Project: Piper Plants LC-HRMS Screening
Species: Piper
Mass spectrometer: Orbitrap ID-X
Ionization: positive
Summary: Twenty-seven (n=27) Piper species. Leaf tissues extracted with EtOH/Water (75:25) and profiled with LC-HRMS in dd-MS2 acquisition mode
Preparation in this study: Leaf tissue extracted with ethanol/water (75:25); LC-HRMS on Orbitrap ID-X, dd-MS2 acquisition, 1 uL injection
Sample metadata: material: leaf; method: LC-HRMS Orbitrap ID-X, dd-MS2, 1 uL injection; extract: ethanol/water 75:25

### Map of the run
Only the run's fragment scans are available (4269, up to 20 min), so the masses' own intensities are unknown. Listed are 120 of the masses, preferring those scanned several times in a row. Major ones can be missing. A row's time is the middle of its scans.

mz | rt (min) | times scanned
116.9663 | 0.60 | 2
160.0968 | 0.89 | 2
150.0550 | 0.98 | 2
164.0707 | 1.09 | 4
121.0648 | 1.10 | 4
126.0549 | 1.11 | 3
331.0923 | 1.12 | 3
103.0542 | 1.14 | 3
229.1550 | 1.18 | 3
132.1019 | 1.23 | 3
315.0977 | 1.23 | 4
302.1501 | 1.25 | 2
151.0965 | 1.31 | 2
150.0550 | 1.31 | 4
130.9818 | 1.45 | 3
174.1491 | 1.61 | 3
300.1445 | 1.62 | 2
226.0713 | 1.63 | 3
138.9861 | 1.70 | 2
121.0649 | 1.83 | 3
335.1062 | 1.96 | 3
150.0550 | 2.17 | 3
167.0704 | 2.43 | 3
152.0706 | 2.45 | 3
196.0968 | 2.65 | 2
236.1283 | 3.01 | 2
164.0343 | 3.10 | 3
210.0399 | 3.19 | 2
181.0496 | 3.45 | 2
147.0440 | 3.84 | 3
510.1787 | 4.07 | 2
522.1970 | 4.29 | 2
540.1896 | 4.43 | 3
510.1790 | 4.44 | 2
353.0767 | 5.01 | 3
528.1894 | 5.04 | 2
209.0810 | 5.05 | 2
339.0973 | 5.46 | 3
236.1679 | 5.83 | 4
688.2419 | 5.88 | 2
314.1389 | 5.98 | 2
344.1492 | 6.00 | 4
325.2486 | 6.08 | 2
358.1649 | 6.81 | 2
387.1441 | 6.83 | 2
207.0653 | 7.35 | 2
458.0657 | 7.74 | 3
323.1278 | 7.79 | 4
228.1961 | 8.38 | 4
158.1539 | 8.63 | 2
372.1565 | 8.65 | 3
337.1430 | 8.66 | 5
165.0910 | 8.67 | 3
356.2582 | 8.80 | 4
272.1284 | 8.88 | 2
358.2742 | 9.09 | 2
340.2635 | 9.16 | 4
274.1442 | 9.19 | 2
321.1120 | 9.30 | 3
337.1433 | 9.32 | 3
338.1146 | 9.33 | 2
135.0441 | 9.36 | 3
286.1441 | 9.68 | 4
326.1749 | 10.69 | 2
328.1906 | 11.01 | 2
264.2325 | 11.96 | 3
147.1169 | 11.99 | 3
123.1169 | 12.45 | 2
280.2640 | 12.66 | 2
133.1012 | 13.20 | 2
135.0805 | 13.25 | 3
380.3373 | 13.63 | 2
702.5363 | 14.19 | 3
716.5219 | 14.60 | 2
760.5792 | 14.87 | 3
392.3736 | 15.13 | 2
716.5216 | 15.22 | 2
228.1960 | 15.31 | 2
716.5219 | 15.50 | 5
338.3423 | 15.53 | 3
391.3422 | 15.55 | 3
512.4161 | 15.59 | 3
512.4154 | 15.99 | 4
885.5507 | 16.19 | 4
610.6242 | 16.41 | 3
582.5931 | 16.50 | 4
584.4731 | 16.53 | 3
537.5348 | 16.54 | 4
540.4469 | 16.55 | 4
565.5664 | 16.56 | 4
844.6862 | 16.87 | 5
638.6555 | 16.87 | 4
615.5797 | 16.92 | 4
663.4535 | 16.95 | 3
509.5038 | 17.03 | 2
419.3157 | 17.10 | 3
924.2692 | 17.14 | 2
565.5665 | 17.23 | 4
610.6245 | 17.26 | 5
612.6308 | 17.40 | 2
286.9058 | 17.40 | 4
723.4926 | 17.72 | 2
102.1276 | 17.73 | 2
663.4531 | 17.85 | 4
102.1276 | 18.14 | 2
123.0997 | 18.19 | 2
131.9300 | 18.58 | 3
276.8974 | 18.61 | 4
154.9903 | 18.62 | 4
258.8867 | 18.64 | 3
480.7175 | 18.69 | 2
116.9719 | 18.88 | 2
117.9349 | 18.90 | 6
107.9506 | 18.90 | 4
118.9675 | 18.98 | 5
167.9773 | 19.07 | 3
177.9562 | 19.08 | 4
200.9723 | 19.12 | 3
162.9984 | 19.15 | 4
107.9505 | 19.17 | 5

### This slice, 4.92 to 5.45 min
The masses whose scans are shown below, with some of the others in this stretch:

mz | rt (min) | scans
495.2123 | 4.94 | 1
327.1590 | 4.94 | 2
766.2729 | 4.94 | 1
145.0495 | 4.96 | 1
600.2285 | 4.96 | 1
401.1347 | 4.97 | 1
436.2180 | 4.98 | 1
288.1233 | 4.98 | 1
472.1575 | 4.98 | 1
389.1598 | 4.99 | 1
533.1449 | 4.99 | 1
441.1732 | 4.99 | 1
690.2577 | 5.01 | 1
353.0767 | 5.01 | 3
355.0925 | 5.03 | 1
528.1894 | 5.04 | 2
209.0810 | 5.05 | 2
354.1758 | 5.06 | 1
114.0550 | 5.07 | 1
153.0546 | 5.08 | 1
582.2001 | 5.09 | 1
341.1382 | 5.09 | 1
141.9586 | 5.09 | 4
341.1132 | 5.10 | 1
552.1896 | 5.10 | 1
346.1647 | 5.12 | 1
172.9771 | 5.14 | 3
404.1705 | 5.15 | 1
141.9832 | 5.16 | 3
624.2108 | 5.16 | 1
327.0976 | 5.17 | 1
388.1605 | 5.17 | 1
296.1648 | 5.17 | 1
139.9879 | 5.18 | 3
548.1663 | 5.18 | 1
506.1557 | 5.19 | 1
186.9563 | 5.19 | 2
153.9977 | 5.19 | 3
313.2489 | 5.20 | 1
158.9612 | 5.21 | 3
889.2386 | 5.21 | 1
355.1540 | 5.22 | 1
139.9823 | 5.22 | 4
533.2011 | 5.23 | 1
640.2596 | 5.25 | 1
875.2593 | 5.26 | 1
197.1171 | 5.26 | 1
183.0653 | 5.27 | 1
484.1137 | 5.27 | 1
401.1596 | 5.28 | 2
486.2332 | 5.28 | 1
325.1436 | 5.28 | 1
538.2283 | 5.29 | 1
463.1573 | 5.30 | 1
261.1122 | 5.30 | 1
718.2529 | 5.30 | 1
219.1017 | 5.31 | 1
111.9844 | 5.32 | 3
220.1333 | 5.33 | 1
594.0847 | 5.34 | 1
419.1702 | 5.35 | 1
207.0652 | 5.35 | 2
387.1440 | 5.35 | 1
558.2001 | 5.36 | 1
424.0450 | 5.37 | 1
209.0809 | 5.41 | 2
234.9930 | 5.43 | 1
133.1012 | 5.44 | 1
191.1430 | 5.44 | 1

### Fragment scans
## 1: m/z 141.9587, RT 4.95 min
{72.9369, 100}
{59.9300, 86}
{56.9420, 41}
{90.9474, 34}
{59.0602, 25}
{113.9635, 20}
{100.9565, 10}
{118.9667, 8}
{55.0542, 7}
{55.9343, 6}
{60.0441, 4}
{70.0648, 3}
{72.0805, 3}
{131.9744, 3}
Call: Reads as inorganic or metal-containing ion.

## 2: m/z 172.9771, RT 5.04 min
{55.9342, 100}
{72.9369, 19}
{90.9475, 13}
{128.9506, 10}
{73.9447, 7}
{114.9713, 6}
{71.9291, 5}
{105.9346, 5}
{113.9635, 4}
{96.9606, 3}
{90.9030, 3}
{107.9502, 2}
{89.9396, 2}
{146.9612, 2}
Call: Reads as inorganic or metal-containing ion.

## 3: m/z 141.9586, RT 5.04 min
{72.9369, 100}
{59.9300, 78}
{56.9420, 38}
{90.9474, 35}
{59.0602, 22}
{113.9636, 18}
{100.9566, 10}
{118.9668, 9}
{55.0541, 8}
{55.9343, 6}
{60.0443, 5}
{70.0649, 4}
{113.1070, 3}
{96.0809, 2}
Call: Reads as inorganic or metal-containing ion.

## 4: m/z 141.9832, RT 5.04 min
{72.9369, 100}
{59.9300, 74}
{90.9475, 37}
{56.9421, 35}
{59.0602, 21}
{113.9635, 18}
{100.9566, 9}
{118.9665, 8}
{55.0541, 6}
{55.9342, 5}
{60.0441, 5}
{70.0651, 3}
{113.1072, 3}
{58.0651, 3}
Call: Reads as inorganic or metal-containing ion.

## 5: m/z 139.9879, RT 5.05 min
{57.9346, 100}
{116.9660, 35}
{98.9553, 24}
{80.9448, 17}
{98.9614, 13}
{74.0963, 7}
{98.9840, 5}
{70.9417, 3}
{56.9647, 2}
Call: Reads as inorganic or metal-containing ion.

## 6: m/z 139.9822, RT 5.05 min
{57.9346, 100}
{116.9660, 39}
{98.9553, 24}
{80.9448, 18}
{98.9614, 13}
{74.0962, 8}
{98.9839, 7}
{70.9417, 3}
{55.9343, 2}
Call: Reads as inorganic or metal-containing ion.

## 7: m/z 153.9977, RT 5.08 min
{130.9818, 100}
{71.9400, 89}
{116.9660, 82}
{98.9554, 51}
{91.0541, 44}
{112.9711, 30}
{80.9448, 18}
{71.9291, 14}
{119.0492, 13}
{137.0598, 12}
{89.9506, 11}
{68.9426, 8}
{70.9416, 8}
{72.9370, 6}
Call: Reads as inorganic or metal-containing ion.

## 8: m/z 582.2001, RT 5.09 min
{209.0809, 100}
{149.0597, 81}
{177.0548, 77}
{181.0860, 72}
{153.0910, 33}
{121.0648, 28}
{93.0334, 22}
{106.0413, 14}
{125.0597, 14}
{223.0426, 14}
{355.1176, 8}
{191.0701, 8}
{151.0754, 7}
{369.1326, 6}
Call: Low-mass fragments fit 153.0910 C9H13O2+, 151.0754 C9H11O2+, 125.0597 C7H9O2+, 121.0648 C8H9O+, 93.0334 C6H5O+. Candidate ion formulas, none certain: C27H36NO11S+, score 0.19.

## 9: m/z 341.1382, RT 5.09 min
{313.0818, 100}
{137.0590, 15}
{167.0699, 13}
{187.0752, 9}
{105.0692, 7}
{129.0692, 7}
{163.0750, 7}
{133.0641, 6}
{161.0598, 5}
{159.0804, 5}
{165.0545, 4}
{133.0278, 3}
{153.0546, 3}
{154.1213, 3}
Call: The ion is C20H21O5+. Much of the strong signal is not assigned to this ion.

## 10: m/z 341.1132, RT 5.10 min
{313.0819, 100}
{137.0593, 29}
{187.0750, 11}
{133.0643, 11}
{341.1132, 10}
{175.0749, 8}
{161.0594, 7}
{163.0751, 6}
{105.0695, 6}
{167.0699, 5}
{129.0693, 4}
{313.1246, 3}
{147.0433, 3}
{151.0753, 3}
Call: Ion C18H17N2O5+, likely [M+H]+ of C18H16N2O5; structure open.
Peak formulas, by exact mass: 105.0695 C8H9+; 129.0693 C10H9+; 133.0643 C9H9O+; 137.0593 C8H9O2+; 161.0594 C10H9O2+; 163.0751 C10H11O2+; 167.0699 C9H11O3+; 175.0749 C11H11O2+; 187.0750 C12H11O2+; 313.0819 C16H13N2O5+ loss of C2H4; 341.1132 C18H17N2O5+ (precursor)

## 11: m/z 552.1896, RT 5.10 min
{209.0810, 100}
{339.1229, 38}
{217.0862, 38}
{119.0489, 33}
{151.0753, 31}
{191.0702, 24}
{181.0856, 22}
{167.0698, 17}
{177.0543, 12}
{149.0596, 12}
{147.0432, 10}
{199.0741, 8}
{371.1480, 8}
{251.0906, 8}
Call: Low-mass fragments fit 151.0753 C9H11O2+.

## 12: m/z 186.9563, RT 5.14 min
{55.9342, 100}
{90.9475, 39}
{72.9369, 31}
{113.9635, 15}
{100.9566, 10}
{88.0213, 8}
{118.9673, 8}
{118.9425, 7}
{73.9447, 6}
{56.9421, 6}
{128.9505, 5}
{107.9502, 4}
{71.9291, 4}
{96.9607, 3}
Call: Reads as inorganic or metal-containing ion.

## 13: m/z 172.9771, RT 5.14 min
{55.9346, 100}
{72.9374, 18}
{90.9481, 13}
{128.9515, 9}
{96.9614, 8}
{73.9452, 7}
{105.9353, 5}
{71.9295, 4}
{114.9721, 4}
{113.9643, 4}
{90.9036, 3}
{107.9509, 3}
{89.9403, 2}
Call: Reads as inorganic or metal-containing ion.

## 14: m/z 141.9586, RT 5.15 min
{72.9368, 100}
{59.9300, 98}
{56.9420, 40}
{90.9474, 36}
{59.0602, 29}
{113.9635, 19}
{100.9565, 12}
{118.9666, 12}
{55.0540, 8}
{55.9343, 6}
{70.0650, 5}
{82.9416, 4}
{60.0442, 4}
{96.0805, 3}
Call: Reads as inorganic or metal-containing ion.

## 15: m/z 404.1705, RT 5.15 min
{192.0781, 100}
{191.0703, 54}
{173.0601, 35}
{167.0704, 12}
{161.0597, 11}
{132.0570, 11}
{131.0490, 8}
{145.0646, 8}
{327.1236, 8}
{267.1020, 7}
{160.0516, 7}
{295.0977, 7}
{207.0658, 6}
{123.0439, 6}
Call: Ion C21H26NO7+, likely [M+NH4]+ of C21H22O7; structure open.
Peak formulas, by exact mass: 123.0439 C7H7O2+; 131.0490 C9H7O+; 132.0570 C9H8O+•; 145.0646 C10H9O+; 161.0597 C10H9O2+; 167.0704 C9H11O3+; 173.0601 C11H9O2+; 191.0703 C11H11O3+; 192.0781 C11H12O3+•; 207.0658 C11H11O4+; 267.1020 C17H15O3+

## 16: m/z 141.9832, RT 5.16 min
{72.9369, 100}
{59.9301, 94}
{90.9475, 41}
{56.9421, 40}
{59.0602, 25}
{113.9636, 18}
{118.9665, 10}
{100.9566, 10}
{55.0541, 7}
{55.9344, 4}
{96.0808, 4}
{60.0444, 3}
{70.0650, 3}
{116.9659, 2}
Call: Reads as inorganic or metal-containing ion.

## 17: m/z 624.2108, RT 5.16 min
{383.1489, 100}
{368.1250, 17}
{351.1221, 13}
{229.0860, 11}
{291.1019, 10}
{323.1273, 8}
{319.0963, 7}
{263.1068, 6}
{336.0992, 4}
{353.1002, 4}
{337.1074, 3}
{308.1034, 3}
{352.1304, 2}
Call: Candidate ion formulas, none certain: C31H35N3O9P+, score 0.12.

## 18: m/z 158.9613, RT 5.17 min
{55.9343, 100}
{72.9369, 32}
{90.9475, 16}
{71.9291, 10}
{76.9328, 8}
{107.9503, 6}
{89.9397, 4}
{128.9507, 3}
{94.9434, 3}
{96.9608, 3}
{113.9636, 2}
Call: Reads as salt cluster ion.

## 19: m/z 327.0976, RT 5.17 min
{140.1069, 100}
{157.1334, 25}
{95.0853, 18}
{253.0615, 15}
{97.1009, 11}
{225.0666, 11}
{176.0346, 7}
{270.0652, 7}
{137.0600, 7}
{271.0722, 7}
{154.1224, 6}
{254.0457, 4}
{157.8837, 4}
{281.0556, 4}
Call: Low-mass fragments fit 137.0600 C8H9O2+, 97.1009 C7H13+, 95.0853 C7H11+.

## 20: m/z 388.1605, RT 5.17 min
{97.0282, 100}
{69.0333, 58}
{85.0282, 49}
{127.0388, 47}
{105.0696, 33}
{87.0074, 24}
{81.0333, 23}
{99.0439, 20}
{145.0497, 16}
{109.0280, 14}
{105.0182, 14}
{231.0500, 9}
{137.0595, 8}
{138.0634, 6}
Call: Ion C17H26NO9+, likely [M+NH4]+ of C17H22O9; structure open. Class: Organooxygen compounds.
Ranked candidates for C17H22O9 [M+NH4]+: O=C(O)CC(=O)OCC1OC(OCCc2ccccc2)C(O)C(O)C1O (in silico), p=19%; something else, p=81%
Peak formulas, by exact mass: 69.0333 C4H5O+; 81.0333 C5H5O+; 85.0282 C4H5O2+; 87.0074 C3H3O3+; 97.0282 C5H5O2+; 99.0439 C5H7O2+; 105.0182 C3H5O4+; 105.0696 C8H9+; 109.0280 C6H5O2+; 127.0388 C6H7O3+; 137.0595 C8H9O2+; 145.0497 C6H9O4+; 231.0500 C9H11O7+

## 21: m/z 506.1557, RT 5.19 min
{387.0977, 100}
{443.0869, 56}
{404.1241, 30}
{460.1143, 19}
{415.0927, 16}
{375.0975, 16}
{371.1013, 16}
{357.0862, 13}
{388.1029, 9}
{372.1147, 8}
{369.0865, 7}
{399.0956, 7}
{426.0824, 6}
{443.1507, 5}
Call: Mass differences fit C3H9NO2 to 415.0927. Candidate ion formulas, none certain: C26H24N3O8+, score 0.37.

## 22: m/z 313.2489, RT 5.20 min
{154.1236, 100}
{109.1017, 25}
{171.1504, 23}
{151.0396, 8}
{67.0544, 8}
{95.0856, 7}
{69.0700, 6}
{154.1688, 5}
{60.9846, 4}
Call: Low-mass fragments fit 95.0856 C7H11+, 69.0700 C5H9+, 67.0544 C5H7+.

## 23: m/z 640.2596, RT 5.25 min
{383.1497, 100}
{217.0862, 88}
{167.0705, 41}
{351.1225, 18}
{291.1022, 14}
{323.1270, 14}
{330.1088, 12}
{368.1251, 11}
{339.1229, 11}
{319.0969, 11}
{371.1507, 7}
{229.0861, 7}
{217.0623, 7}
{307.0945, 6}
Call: Ion C30H42NO14+, likely [M+NH4]+ of C30H38O14; structure open.
Ranked candidates for C30H38O14 [M+NH4]+: COc1cc(C2OCC3C(c4cc(OC)c(OC5OC(COC(C)=O)C(O)C(O)C5O)c(OC)c4)OCC23)cc(OC)c1O, p=12%; something else, p=88%
Peak formulas, by exact mass: 167.0705 C9H11O3+; 217.0862 C13H13O3+; 229.0861 C14H13O3+; 319.0969 C20H15O4+; 323.1270 C20H19O4+; 330.1088 C18H18O6+•; 339.1229 C20H19O5+; 351.1225 C21H19O5+; 368.1251 C21H20O6+•

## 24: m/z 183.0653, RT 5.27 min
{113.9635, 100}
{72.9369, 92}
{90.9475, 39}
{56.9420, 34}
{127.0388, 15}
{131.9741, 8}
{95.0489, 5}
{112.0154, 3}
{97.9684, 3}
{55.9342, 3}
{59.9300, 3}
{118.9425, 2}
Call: The ion is C9H11O4+. Much of the strong signal is not assigned to this ion.

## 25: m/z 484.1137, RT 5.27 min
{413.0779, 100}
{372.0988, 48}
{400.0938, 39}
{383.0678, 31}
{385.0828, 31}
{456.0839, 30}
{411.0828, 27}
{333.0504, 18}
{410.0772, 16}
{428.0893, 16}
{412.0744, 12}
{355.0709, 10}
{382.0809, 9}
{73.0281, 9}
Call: Mass differences fit C5H7NO3 to 355.0709. Low-mass fragments fit 73.0281 C3H5O2+. Candidate ion formulas, none certain: C26H18N3O7+, score 0.13.

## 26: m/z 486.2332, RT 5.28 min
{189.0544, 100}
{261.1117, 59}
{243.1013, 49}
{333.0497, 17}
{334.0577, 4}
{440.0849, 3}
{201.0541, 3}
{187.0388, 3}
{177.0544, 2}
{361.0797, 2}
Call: Ion C23H36NO10+, likely [M+NH4]+ of C23H32O10; structure open.
Peak formulas, by exact mass: 189.0544 C11H9O3+; 243.1013 C15H15O3+; 261.1117 C15H17O4+

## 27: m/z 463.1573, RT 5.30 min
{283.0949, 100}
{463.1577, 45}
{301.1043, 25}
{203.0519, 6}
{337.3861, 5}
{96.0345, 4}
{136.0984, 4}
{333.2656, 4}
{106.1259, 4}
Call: Ion C21H28NaO10+, likely [M+Na]+ of C21H28O10; structure open.

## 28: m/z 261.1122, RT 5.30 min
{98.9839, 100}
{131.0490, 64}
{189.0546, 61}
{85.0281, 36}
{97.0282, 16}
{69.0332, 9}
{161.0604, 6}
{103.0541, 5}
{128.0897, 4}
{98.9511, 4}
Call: The ion is C15H17O4+. Class: Coumarins and derivatives.
Ranked candidates: Meranzin, COc1ccc2ccc(=O)oc2c1CC(O)C(C)(C)O as [M+H-H2O]+, p=11%; Auraptenol, C=C(C)C(O)Cc1c(OC)ccc2ccc(=O)oc12 as [M+H]+, p=8%; Citrusal, COc1ccc2ccc(=O)oc2c1CC(C)(C)C=O as [M+H]+, p=7%; Isomeranzin, COc1ccc2ccc(=O)oc2c1CC(=O)C(C)C as [M+H]+, p=6%; something else, p=68%
Peak formulas, by exact mass: 69.0332 C4H5O+; 85.0281 C4H5O2+; 97.0282 C5H5O2+; 103.0541 C8H7+; 131.0490 C9H7O+; 161.0604 C10H9O2+; 189.0546 C11H9O3+ loss of C4H8O

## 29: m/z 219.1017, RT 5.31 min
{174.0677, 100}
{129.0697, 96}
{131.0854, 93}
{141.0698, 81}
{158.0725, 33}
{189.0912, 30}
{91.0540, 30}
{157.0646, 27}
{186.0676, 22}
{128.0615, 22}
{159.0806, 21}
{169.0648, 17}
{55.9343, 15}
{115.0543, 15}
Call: The ion is C13H15O3+.
Peak formulas, by exact mass: 91.0540 C7H7+; 115.0543 C9H7+; 128.0615 C10H8+•; 129.0697 C10H9+ loss of C3H6O3; 131.0854 C10H11+ loss of C3H4O3; 141.0698 C11H9+ loss of C2H6O3; 157.0646 C11H9O+ loss of C2H6O2; 158.0725 C11H10O+•; 159.0806 C11H11O+ loss of C2H4O2; 169.0648 C12H9O+; 174.0677 C11H10O2+•; 186.0676 C12H10O2+•; 189.0912 C12H13O2+ loss of CH2O

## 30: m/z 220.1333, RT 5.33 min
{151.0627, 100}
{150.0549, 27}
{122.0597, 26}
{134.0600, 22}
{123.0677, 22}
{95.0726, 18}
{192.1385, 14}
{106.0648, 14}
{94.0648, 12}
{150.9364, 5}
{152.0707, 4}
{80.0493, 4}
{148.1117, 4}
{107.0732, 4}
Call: Ion C13H18NO2+, likely [M+H]+ of C13H17NO2; structure open.
Peak formulas, by exact mass: 80.0493 C5H6N+; 94.0648 C6H8N+; 106.0648 C7H8N+; 122.0597 C7H8NO+ loss of C6H10O; 123.0677 C7H9NO+•; 134.0600 C8H8NO+ loss of C5H10O; 150.0549 C8H8NO2+ loss of C5H10; 151.0627 C8H9NO2+•; 152.0707 C8H10NO2+ loss of C5H8; 192.1385 C12H18NO+ loss of CO

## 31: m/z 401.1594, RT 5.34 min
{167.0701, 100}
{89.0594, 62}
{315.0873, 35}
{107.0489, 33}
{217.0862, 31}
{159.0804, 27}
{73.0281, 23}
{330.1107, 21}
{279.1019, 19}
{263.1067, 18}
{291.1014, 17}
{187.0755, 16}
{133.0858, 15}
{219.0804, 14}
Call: The ion is C22H25O7+.
Peak formulas, by exact mass: 73.0281 C3H5O2+; 89.0594 C4H9O2+; 107.0489 C7H7O+; 133.0858 C6H13O3+; 159.0804 C11H11O+; 167.0701 C9H11O3+; 187.0755 C12H11O2+; 217.0862 C13H13O3+; 219.0804 C16H11O+; 263.1067 C18H15O2+; 279.1019 C18H15O3+; 291.1014 C19H15O3+

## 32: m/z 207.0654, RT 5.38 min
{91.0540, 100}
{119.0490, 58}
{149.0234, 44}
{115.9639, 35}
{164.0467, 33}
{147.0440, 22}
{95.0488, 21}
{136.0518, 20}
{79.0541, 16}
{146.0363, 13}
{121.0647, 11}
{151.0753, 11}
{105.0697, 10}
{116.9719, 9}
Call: The ion is C11H11O4+.
Peak formulas, by exact mass: 79.0541 C6H7+; 91.0540 C7H7+; 95.0488 C6H7O+; 105.0697 C8H9+; 119.0490 C8H7O+ loss of C3H4O3; 121.0647 C8H9O+ loss of C3H2O3; 136.0518 C8H8O2+•; 146.0363 C9H6O2+•; 147.0440 C9H7O2+ loss of C2H4O2; 149.0234 C8H5O3+ loss of C3H6O; 151.0753 C9H11O2+ loss of C2O2; 164.0467 C9H8O3+•

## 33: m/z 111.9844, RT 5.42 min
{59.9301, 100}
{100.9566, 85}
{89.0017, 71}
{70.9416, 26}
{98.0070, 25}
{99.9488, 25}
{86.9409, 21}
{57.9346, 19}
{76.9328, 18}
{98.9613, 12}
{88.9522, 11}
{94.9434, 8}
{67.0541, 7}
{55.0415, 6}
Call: Reads as inorganic or metal-containing ion.

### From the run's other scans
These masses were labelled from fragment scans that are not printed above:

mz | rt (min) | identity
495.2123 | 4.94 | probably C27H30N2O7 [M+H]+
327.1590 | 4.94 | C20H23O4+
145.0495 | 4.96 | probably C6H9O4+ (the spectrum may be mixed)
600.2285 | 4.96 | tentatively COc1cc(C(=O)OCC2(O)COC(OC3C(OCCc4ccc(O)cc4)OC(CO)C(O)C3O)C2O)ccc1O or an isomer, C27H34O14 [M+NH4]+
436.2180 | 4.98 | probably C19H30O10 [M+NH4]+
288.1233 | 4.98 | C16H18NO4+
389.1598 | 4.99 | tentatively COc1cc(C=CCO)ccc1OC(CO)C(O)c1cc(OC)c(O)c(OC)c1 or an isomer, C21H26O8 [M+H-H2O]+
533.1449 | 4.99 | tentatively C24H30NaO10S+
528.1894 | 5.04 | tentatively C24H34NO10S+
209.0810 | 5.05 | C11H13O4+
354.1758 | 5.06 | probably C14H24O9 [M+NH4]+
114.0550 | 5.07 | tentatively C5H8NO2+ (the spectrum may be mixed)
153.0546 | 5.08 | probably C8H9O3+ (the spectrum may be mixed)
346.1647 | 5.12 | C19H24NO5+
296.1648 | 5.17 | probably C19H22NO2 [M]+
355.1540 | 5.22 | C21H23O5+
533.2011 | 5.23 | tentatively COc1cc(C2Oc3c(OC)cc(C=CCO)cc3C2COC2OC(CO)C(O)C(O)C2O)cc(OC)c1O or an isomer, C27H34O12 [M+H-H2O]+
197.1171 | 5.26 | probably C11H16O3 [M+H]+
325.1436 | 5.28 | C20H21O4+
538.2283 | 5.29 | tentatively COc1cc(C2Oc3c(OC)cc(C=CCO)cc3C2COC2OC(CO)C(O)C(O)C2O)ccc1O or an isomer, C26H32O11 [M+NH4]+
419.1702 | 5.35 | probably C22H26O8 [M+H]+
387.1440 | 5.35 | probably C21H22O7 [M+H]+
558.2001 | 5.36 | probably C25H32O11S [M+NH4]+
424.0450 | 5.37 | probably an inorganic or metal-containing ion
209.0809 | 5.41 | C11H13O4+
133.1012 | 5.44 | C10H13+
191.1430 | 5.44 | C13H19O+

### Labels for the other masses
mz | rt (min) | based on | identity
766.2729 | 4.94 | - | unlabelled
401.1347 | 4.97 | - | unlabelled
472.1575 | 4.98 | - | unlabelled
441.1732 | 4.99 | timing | probably [M+Na]+ of the molecule that gives 436.2180 (C19H30O10)
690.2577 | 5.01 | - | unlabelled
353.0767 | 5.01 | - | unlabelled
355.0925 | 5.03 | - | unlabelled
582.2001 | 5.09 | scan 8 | unlabelled
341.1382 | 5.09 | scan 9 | probably C20H21O5+ (the spectrum may be mixed)
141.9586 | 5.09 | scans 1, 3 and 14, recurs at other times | probably an inorganic or metal-containing ion (perhaps background, or a peak's tail)
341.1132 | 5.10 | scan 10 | probably C18H16N2O5 [M+H]+
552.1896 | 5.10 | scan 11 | unlabelled
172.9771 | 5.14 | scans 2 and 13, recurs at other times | probably an inorganic or metal-containing ion (perhaps background, or a peak's tail)
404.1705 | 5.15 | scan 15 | probably C21H22O7 [M+NH4]+
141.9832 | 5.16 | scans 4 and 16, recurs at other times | probably an inorganic or metal-containing ion (perhaps background, or a peak's tail)
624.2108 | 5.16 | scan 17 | unlabelled
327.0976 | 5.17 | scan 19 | unlabelled
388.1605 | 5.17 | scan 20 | probably C17H22O9 [M+NH4]+
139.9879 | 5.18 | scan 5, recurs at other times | probably an inorganic or metal-containing ion (perhaps background, or a peak's tail)
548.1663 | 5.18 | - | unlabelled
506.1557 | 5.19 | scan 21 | unlabelled
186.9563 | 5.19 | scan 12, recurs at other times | probably an inorganic or metal-containing ion (perhaps background, or a peak's tail)
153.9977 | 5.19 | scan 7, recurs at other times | probably an inorganic or metal-containing ion (perhaps background, or a peak's tail)
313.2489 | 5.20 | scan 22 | unlabelled
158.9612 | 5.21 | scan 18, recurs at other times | probably a salt cluster ion (perhaps background, or a peak's tail)
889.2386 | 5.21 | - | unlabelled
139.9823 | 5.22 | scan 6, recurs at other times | probably an inorganic or metal-containing ion (perhaps background, or a peak's tail)
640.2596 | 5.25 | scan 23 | probably C30H38O14 [M+NH4]+
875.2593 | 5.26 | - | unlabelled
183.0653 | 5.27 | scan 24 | probably C9H11O4+ (the spectrum may be mixed)
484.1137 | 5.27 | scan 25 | unlabelled
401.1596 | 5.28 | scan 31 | C22H25O7+
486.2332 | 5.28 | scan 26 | probably C23H32O10 [M+NH4]+
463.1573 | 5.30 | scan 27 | probably C21H28O10 [M+Na]+
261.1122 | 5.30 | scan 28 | C15H17O4+
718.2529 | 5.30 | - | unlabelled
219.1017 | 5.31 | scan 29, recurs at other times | C13H15O3+ (perhaps background, or a peak's tail)
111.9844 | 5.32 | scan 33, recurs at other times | probably an inorganic or metal-containing ion (perhaps background, or a peak's tail)
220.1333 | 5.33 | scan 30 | probably C13H17NO2 [M+H]+
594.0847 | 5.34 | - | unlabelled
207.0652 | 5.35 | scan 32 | C11H11O4+
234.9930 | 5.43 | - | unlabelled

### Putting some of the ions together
- At 4.98 min, 2 masses probably come from one molecule, C19H30O10: 436.2180 [M+NH4]+ and 441.1732 [M+Na]+.